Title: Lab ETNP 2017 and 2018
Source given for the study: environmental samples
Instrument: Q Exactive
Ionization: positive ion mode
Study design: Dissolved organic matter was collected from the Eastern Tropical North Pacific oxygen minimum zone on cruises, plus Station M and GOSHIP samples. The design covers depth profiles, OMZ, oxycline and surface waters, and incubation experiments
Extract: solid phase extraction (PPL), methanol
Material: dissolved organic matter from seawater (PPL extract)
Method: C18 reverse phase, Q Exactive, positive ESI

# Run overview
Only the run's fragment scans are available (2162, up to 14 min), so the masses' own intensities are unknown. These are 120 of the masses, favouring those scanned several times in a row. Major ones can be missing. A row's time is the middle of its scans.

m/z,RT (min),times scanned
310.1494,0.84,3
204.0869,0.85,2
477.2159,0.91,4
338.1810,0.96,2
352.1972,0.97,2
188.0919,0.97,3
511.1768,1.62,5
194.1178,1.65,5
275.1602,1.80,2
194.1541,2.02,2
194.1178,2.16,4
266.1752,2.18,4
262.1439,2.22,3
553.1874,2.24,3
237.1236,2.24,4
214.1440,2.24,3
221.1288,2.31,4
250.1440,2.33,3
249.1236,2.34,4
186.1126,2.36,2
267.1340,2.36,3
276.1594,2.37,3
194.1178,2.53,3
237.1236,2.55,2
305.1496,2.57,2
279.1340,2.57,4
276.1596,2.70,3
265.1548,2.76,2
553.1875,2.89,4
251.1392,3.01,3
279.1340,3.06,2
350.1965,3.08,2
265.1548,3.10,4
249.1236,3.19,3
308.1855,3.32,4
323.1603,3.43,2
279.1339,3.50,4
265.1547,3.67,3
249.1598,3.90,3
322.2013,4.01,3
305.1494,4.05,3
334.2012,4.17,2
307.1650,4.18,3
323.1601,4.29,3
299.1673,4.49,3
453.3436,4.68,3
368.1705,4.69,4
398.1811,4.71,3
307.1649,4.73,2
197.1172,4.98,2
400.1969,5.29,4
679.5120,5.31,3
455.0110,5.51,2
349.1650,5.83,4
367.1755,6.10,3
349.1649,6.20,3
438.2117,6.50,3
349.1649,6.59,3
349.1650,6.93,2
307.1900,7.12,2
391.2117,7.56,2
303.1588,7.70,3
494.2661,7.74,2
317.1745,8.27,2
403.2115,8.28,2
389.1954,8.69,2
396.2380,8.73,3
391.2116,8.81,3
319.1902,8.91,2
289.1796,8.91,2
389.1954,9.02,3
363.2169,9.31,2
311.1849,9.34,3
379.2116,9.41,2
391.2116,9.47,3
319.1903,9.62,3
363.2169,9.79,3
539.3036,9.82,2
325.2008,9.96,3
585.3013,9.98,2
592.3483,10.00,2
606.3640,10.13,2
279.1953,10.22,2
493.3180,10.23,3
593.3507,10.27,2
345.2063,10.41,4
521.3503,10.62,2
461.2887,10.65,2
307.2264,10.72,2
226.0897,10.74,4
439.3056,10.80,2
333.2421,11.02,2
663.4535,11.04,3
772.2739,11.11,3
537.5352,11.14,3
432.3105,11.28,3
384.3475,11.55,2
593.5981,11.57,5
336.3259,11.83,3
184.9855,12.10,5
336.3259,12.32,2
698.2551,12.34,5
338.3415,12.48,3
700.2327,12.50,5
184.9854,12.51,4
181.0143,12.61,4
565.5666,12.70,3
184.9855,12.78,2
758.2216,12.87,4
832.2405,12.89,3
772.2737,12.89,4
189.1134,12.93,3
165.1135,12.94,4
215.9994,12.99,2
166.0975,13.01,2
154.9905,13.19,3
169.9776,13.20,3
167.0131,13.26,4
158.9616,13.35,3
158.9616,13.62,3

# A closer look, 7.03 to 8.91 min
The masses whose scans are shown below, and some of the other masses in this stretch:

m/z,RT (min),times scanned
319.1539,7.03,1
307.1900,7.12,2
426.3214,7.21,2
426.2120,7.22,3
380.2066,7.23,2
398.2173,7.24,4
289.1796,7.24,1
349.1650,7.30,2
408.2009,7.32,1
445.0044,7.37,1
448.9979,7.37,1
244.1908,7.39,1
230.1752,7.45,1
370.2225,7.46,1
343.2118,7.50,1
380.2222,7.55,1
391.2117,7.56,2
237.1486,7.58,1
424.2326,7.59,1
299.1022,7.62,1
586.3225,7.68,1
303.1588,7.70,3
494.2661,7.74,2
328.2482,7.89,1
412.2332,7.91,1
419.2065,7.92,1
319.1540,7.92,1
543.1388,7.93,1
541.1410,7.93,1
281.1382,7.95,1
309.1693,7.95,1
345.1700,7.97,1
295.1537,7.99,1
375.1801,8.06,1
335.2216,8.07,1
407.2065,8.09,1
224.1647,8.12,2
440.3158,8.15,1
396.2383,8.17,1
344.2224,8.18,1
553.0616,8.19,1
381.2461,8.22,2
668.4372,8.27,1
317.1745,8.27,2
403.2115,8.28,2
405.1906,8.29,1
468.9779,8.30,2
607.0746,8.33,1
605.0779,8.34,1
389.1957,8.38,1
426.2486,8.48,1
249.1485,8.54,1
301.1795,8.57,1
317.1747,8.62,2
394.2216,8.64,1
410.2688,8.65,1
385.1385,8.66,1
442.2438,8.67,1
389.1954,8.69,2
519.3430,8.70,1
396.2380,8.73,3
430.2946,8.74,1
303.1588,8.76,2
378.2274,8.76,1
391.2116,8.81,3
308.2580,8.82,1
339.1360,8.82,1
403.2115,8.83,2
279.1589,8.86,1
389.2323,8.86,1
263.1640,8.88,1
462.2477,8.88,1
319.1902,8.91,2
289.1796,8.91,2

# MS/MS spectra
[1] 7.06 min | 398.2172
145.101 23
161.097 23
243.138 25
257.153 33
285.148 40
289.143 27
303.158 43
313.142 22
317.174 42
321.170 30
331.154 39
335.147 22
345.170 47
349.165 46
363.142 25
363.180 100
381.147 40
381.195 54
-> Ion C20H32NO7+, likely [M+NH4]+ of C20H28O7; structure open. This scan alone may not settle the call.
Peaks:
  161.097 C11H13O+
  257.153 C17H21O2+
  285.148 C18H21O3+
  289.143 C17H21O4+
  303.158 C18H23O4+
  313.142 C19H21O4+
  317.174 C19H25O4+
  321.170 C18H25O5+ (loss of C2H7NO2)
  331.154 C19H23O5+
  345.170 C20H25O5+ (loss of 2 H2O + NH3)
  349.165 C19H25O6+
  363.180 C20H27O6+ (loss of H2O + NH3)

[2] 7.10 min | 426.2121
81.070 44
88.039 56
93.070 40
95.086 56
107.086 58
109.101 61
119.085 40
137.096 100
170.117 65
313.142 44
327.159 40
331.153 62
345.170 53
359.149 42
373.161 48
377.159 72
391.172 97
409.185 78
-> Composition C21H32NO8+; not identified further.
Peaks:
  81.070 C6H9+
  93.070 C7H9+
  95.086 C7H11+
  107.086 C8H11+
  109.101 C8H13+
  119.085 C9H11+
  137.096 C9H13O+
  170.117 C9H16NO2+
  313.142 C19H21O4+
  327.159 C20H23O4+
  331.153 C19H23O5+
  345.170 C20H25O5+
  359.149 C20H23O6+
  377.159 C20H25O7+
  409.185 C21H29O8+ (loss of NH3)

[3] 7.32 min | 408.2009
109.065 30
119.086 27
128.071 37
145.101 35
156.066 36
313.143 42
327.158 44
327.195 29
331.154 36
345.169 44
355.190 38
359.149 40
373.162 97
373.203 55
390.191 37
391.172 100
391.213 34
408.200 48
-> Composition C21H30NO7+; not identified further.
Peaks:
  109.065 C7H9O+
  119.086 C9H11+
  156.066 C7H10NO3+
  313.143 C19H21O4+
  327.158 C20H23O4+
  331.154 C19H23O5+ (loss of C2H7NO2)
  345.169 C20H25O5+ (loss of CH5NO2)
  359.149 C20H23O6+
  390.191 C21H28NO6+ (loss of H2O)
  408.200 C21H30NO7+ precursor

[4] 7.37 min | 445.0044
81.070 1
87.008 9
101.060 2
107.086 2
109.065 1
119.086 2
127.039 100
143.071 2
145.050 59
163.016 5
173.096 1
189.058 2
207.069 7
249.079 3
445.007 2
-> By mass alone: 127.039 C6H7O3+, 87.008 C3H3O3+.

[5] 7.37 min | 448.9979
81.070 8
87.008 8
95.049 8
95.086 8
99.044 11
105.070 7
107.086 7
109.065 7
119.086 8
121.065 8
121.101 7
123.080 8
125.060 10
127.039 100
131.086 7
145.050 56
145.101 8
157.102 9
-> By mass alone: 157.102 C12H13+, 131.086 C10H11+, 127.039 C6H7O3+, 125.060 C7H9O2+, 123.080 C8H11O+, 121.065 C8H9O+, 119.086 C9H11+, 109.065 C7H9O+, 107.086 C8H11+, 105.070 C8H9+, 99.044 C5H7O2+, 95.086 C7H11+, 95.049 C6H7O+, 87.008 C3H3O3+, 81.070 C6H9+.

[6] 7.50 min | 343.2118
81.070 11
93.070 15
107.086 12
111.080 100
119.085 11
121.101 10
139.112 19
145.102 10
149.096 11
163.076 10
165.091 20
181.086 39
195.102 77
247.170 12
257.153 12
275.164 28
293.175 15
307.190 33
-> Ion C18H31O6+, likely [M+H]+ of C18H30O6; structure open.
Peaks:
  81.070 C6H9+
  93.070 C7H9+
  107.086 C8H11+
  111.080 C7H11O+
  119.085 C9H11+
  139.112 C9H15O+
  149.096 C10H13O+ (loss of C8H18O5)
  163.076 C10H11O2+
  165.091 C10H13O2+ (loss of C8H18O4)
  181.086 C10H13O3+ (loss of C8H18O3)
  195.102 C11H15O3+ (loss of C7H16O3)
  247.170 C16H23O2+
  257.153 C17H21O2+
  275.164 C17H23O3+
  293.175 C17H25O4+
  307.190 C18H27O4+ (loss of 2 H2O)

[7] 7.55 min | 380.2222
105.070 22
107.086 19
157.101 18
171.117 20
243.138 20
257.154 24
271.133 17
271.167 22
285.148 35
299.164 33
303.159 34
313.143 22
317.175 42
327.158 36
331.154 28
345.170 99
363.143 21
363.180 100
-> By mass alone: 171.117 C13H15+, 157.101 C12H13+, 107.086 C8H11+, 105.070 C8H9+.

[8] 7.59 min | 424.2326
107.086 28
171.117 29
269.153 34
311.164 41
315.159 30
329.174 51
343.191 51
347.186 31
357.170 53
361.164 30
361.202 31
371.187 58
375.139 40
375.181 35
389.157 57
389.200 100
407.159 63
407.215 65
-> Ion C22H34NO7+, likely [M+NH4]+ of C22H30O7; structure open.
Peaks:
  107.086 C8H11+
  171.117 C13H15+
  311.164 C20H23O3+
  315.159 C19H23O4+
  329.174 C20H25O4+
  343.191 C21H27O4+
  347.186 C20H27O5+ (loss of C2H7NO2)
  357.170 C21H25O5+
  361.164 C20H25O6+
  361.202 C21H29O5+ (loss of CH5NO2)
  371.187 C22H27O5+ (loss of 2 H2O + NH3)
  375.181 C21H27O6+

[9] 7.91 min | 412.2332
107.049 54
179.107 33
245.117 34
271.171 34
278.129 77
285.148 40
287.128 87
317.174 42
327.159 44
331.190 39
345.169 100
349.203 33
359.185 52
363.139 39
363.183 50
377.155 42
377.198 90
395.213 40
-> Best ion formula, uncertain: C21H34NO7+.
Peaks:
  107.049 C7H7O+
  179.107 C11H15O2+
  271.171 C18H23O2+
  285.148 C18H21O3+
  317.174 C19H25O4+
  327.159 C20H23O4+
  331.190 C20H27O4+
  345.169 C20H25O5+
  359.185 C21H27O5+ (loss of 2 H2O + NH3)

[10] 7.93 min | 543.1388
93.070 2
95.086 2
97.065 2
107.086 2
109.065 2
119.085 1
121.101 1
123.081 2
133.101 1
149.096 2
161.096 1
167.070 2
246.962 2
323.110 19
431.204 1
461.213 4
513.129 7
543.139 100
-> Neutral losses: CH2O to 513.129. By mass alone: 149.096 C10H13O+, 123.081 C8H11O+, 119.085 C9H11+, 107.086 C8H11+, 97.065 C6H9O+, 95.086 C7H11+, 93.070 C7H9+.

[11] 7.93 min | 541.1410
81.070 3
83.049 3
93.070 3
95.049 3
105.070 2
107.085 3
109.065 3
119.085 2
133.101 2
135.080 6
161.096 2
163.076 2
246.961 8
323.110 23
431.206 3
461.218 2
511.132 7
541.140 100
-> Neutral losses: CH2O to 511.132. By mass alone: 119.085 C9H11+, 109.065 C7H9O+, 107.085 C8H11+, 105.070 C8H9+, 95.049 C6H7O+, 93.070 C7H9+, 83.049 C5H7O+, 81.070 C6H9+.

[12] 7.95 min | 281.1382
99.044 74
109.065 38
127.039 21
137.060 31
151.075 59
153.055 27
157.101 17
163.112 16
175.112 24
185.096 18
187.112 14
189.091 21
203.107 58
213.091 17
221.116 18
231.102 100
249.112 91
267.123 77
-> Ion C15H21O5+, likely [M+H]+ of C15H20O5; structure open.
Peaks:
  99.044 C5H7O2+ (loss of C10H14O3)
  109.065 C7H9O+ (loss of C8H12O4)
  127.039 C6H7O3+ (loss of C9H14O2)
  137.060 C8H9O2+ (loss of C7H12O3)
  151.075 C9H11O2+ (loss of C6H10O3)
  153.055 C8H9O3+ (loss of C7H12O2)
  157.101 C12H13+ (loss of C3H8O5)
  163.112 C11H15O+ (loss of C4H6O4)
  175.112 C12H15O+ (loss of C3H6O4)
  185.096 C13H13O+
  187.112 C13H15O+ (loss of C2H6O4)
  189.091 C12H13O2+ (loss of C3H8O3)
  203.107 C13H15O2+ (loss of C2H6O3)
  213.091 C14H13O2+
  221.116 C13H17O3+ (loss of C2H4O2)
  231.102 C14H15O3+
  249.112 C14H17O4+ (loss of CH4O)
  267.123 C14H19O5+ (loss of CH2)

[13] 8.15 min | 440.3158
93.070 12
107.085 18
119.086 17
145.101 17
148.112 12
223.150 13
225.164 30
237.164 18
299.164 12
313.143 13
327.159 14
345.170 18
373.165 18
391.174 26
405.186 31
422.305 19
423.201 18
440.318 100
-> Composition C28H42NO3+; not identified further.
Peaks:
  93.070 C7H9+
  107.085 C8H11+
  119.086 C9H11+
  148.112 C10H14N+
  225.164 C17H21+
  237.164 C18H21+
  299.164 C19H23O3+ (loss of C9H19N)
  422.305 C28H40NO2+ (loss of H2O)
  440.318 C28H42NO3+ precursor

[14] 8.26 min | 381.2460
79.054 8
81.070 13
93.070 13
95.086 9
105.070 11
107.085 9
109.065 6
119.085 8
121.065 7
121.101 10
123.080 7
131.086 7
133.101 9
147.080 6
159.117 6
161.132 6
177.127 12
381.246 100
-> Candidate ion formulas, none certain: C22H37O3S+, score 0.51. Assuming C22H37O3S+: fragments: 177.127 C12H17O+, 161.132 C12H17+, 159.117 C12H15+, 147.080 C10H11O+, 131.086 C10H11+, 123.080 C8H11O+, 121.065 C8H9O+, 119.085 C9H11+, 109.065 C7H9O+, 107.085 C8H11+, 105.070 C8H9+, 95.086 C7H11+, 93.070 C7H9+, 81.070 C6H9+, 79.054 C6H7+.

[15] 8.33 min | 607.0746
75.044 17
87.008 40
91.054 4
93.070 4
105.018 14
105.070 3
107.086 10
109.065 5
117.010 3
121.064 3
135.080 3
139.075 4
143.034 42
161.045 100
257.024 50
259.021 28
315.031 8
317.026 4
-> By mass alone: 107.086 C8H11+, 105.018 C3H5O4+, 87.008 C3H3O3+, 75.044 C3H7O2+.

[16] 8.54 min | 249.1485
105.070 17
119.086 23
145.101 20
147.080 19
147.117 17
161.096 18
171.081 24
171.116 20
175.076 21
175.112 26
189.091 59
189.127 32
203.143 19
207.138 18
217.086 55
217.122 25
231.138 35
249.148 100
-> Ion C15H21O3+, likely [M+H]+ of C15H20O3; structure open.
Peaks:
  105.070 C8H9+ (loss of C7H12O3)
  119.086 C9H11+ (loss of C6H10O3)
  147.080 C10H11O+ (loss of C5H10O2)
  147.117 C11H15+ (loss of C4H6O3)
  161.096 C11H13O+ (loss of C4H8O2)
  171.081 C12H11O+
  171.116 C13H15+ (loss of C2H6O3)
  175.076 C11H11O2+ (loss of C4H10O)
  175.112 C12H15O+ (loss of C3H6O2)
  189.091 C12H13O2+ (loss of C3H8O)
  189.127 C13H17O+ (loss of C2H4O2)
  203.143 C14H19O+ (loss of CH2O2)
  207.138 C13H19O2+ (loss of C2H2O)
  217.122 C14H17O2+ (loss of CH4O)
  231.138 C15H19O2+ (loss of H2O)
  249.148 C15H21O3+ precursor

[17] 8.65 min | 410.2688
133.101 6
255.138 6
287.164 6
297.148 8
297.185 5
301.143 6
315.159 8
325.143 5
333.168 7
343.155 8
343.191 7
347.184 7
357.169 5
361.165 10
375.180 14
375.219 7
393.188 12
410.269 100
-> Not annotated.

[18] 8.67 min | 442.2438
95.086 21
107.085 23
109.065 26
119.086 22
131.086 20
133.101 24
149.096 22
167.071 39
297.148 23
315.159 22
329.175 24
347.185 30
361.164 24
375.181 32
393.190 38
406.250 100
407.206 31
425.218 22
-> Best ion formula, uncertain: C22H36NO8+.
Peaks:
  95.086 C7H11+
  107.085 C8H11+
  109.065 C7H9O+
  119.086 C9H11+
  131.086 C10H11+
  149.096 C10H13O+
  167.071 C9H11O3+
  297.148 C19H21O3+
  315.159 C19H23O4+
  329.175 C20H25O4+
  347.185 C20H27O5+
  361.164 C20H25O6+
  375.181 C21H27O6+
  393.190 C21H29O7+
  407.206 C22H31O7+ (loss of H2O + NH3)
  425.218 C22H33O8+ (loss of NH3)

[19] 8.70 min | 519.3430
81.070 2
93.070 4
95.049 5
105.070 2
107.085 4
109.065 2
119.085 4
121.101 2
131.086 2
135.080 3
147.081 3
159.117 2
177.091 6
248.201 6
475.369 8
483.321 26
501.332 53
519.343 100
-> Composition C29H47N2O6+; not identified further.
Peaks:
  93.070 C7H9+
  95.049 C6H7O+
  107.085 C8H11+
  109.065 C7H9O+
  119.085 C9H11+
  147.081 C10H11O+
  177.091 C11H13O2+
  248.201 C16H26NO+
  483.321 C29H43N2O4+ (loss of 2 H2O)
  501.332 C29H45N2O5+ (loss of H2O)
  519.343 C29H47N2O6+ precursor

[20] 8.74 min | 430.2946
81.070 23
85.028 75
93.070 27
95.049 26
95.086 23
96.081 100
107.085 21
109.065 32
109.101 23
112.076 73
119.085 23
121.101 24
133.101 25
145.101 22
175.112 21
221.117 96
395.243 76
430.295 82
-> Best ion formula, uncertain: C26H40NO4+.
Peaks:
  81.070 C6H9+
  85.028 C4H5O2+
  93.070 C7H9+
  95.049 C6H7O+
  95.086 C7H11+
  96.081 C6H10N+
  107.085 C8H11+
  109.065 C7H9O+
  109.101 C8H13+
  112.076 C6H10NO+
  119.085 C9H11+
  175.112 C12H15O+
  221.117 C13H17O3+
  430.295 C26H40NO4+ precursor

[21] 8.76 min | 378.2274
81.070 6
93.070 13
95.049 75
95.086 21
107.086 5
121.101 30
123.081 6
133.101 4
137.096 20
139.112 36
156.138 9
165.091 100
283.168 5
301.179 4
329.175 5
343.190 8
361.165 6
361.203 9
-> Composition C21H32NO5+; not identified further.
Peaks:
  81.070 C6H9+
  93.070 C7H9+
  95.049 C6H7O+
  95.086 C7H11+
  107.086 C8H11+
  123.081 C8H11O+
  137.096 C9H13O+
  139.112 C9H15O+
  156.138 C9H18NO+
  165.091 C10H13O2+
  283.168 C19H23O2+
  329.175 C20H25O4+
  343.190 C21H27O4+ (loss of H2O + NH3)

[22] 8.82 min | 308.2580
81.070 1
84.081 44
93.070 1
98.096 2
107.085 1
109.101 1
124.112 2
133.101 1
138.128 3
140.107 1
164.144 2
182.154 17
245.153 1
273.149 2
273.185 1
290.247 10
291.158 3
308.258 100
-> Composition C19H34NO2+; not identified further.
Peaks:
  84.081 C5H10N+
  138.128 C9H16N+ (loss of C10H18O2)
  164.144 C11H18N+ (loss of C8H16O2)
  182.154 C11H20NO+ (loss of C8H14O)
  290.247 C19H32NO+ (loss of H2O)
  308.258 C19H34NO2+ precursor

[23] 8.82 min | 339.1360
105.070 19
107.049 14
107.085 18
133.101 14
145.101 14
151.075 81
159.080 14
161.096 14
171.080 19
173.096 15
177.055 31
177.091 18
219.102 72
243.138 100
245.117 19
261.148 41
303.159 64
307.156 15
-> Neutral losses: HCl to 303.159. By mass alone: 107.085 C8H11+, 107.049 C7H7O+, 105.070 C8H9+. Candidate ion formulas, none certain: C17H24O5P+, score 0.11.

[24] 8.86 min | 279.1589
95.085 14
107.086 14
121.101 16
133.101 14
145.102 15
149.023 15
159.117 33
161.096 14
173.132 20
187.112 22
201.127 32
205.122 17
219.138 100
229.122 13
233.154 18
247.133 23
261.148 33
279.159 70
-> Composition C16H23O4+; not identified further.
Peaks:
  95.085 C7H11+ (loss of C9H12O4)
  107.086 C8H11+ (loss of C8H12O4)
  149.023 C8H5O3+ (loss of C8H18O)
  159.117 C12H15+ (loss of C4H8O4)
  161.096 C11H13O+ (loss of C5H10O3)
  173.132 C13H17+ (loss of C3H6O4)
  187.112 C13H15O+ (loss of C3H8O3)
  201.127 C14H17O+ (loss of C2H6O3)
  205.122 C13H17O2+ (loss of C3H6O2)
  219.138 C14H19O2+ (loss of C2H4O2)
  229.122 C15H17O2+
  233.154 C15H21O2+ (loss of CH2O2)
  247.133 C15H19O3+ (loss of CH4O)
  261.148 C16H21O3+ (loss of H2O)
  279.159 C16H23O4+ precursor

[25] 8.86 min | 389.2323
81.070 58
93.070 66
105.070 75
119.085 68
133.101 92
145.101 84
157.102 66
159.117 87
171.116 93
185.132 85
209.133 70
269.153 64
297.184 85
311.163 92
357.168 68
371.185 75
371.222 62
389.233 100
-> Composition C23H33O5+; not identified further.
Peaks:
  81.070 C6H9+
  93.070 C7H9+
  105.070 C8H9+
  119.085 C9H11+
  157.102 C12H13+
  159.117 C12H15+
  171.116 C13H15+
  185.132 C14H17+
  209.133 C16H17+ (loss of C7H16O5)
  269.153 C18H21O2+ (loss of C5H12O3)
  297.184 C20H25O2+ (loss of C3H8O3)
  311.163 C20H23O3+
  371.222 C23H31O4+ (loss of H2O)
  389.233 C23H33O5+ precursor

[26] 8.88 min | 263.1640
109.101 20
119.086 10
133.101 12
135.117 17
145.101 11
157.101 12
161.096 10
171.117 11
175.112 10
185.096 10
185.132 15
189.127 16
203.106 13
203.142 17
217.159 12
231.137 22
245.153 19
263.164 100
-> Composition C16H23O3+; not identified further.
Peaks:
  109.101 C8H13+ (loss of C8H10O3)
  119.086 C9H11+ (loss of C7H12O3)
  135.117 C10H15+ (loss of C6H8O3)
  157.101 C12H13+ (loss of C4H10O3)
  161.096 C11H13O+ (loss of C5H10O2)
  171.117 C13H15+ (loss of C3H8O3)
  175.112 C12H15O+ (loss of C4H8O2)
  185.096 C13H13O+
  185.132 C14H17+ (loss of C2H6O3)
  189.127 C13H17O+ (loss of C3H6O2)
  203.106 C13H15O2+ (loss of C3H8O)
  203.142 C14H19O+ (loss of C2H4O2)
  217.159 C15H21O+ (loss of CH2O2)
  231.137 C15H19O2+ (loss of CH4O)
  245.153 C16H21O2+ (loss of H2O)
  263.164 C16H23O3+ precursor

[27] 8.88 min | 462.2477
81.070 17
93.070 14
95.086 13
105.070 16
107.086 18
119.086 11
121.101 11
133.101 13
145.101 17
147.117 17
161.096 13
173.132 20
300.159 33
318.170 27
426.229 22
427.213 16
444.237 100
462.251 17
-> Ion C25H36NO7+, likely [M+H]+ of C25H35NO7; structure open.
Peaks:
  81.070 C6H9+
  93.070 C7H9+
  95.086 C7H11+
  105.070 C8H9+
  107.086 C8H11+
  119.086 C9H11+
  147.117 C11H15+
  161.096 C11H13O+
  173.132 C13H17+
  300.159 C18H22NO3+ (loss of C7H14O4)
  318.170 C18H24NO4+ (loss of C7H12O3)
  426.229 C25H32NO5+ (loss of 2 H2O)
  427.213 C25H31O6+ (loss of H2O + NH3)
  444.237 C25H34NO6+ (loss of H2O)
  462.251 C25H36NO7+ precursor

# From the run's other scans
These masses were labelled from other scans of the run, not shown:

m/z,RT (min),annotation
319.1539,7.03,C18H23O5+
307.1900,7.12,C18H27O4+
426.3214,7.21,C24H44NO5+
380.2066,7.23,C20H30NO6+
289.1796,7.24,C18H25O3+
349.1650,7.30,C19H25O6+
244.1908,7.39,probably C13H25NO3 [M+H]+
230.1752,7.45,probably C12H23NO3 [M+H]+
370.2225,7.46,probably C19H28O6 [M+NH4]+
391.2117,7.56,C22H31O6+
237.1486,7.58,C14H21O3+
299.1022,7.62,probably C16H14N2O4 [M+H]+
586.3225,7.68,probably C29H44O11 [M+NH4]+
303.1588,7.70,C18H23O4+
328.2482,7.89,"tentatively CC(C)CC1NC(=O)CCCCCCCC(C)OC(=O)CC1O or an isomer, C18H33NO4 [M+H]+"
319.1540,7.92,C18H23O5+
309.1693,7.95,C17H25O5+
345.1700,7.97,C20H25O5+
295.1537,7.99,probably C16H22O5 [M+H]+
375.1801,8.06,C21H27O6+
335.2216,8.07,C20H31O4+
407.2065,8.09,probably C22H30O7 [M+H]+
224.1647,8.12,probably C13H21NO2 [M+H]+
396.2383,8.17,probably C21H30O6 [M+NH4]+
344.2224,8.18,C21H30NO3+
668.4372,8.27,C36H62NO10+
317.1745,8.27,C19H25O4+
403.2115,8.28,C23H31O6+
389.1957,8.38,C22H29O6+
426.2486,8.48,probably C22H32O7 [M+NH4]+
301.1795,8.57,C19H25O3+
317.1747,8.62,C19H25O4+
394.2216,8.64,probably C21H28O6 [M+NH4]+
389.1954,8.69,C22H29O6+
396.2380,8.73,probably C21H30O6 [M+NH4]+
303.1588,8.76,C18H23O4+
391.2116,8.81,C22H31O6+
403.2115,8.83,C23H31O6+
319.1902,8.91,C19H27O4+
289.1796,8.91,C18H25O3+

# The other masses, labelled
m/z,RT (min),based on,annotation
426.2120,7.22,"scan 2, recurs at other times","C21H32NO8+ (perhaps background, or a peak's tail)"
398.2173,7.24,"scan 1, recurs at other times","probably C20H28O7 [M+NH4]+ (perhaps background, or a peak's tail)"
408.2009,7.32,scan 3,C21H30NO7+
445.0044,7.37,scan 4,unassigned
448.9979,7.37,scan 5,unassigned
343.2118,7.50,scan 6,probably C18H30O6 [M+H]+
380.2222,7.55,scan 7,unassigned
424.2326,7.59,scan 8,probably C22H30O7 [M+NH4]+
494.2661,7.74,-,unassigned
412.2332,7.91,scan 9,tentatively C21H34NO7+
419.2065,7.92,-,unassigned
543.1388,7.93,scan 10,unassigned
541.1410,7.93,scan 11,unassigned
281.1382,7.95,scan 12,probably C15H20O5 [M+H]+
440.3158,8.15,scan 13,C28H42NO3+
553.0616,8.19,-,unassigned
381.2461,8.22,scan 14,unassigned
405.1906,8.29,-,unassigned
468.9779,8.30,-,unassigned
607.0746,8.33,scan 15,unassigned
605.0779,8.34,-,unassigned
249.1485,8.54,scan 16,probably C15H20O3 [M+H]+
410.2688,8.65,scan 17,unassigned
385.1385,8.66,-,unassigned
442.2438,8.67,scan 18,tentatively C22H36NO8+
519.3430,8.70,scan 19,C29H47N2O6+
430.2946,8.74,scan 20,tentatively C26H40NO4+
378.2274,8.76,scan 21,C21H32NO5+
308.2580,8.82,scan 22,C19H34NO2+
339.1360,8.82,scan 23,unassigned
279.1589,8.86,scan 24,C16H23O4+
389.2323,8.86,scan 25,C23H33O5+
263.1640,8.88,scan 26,C16H23O3+
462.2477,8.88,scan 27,probably C25H35NO7 [M+H]+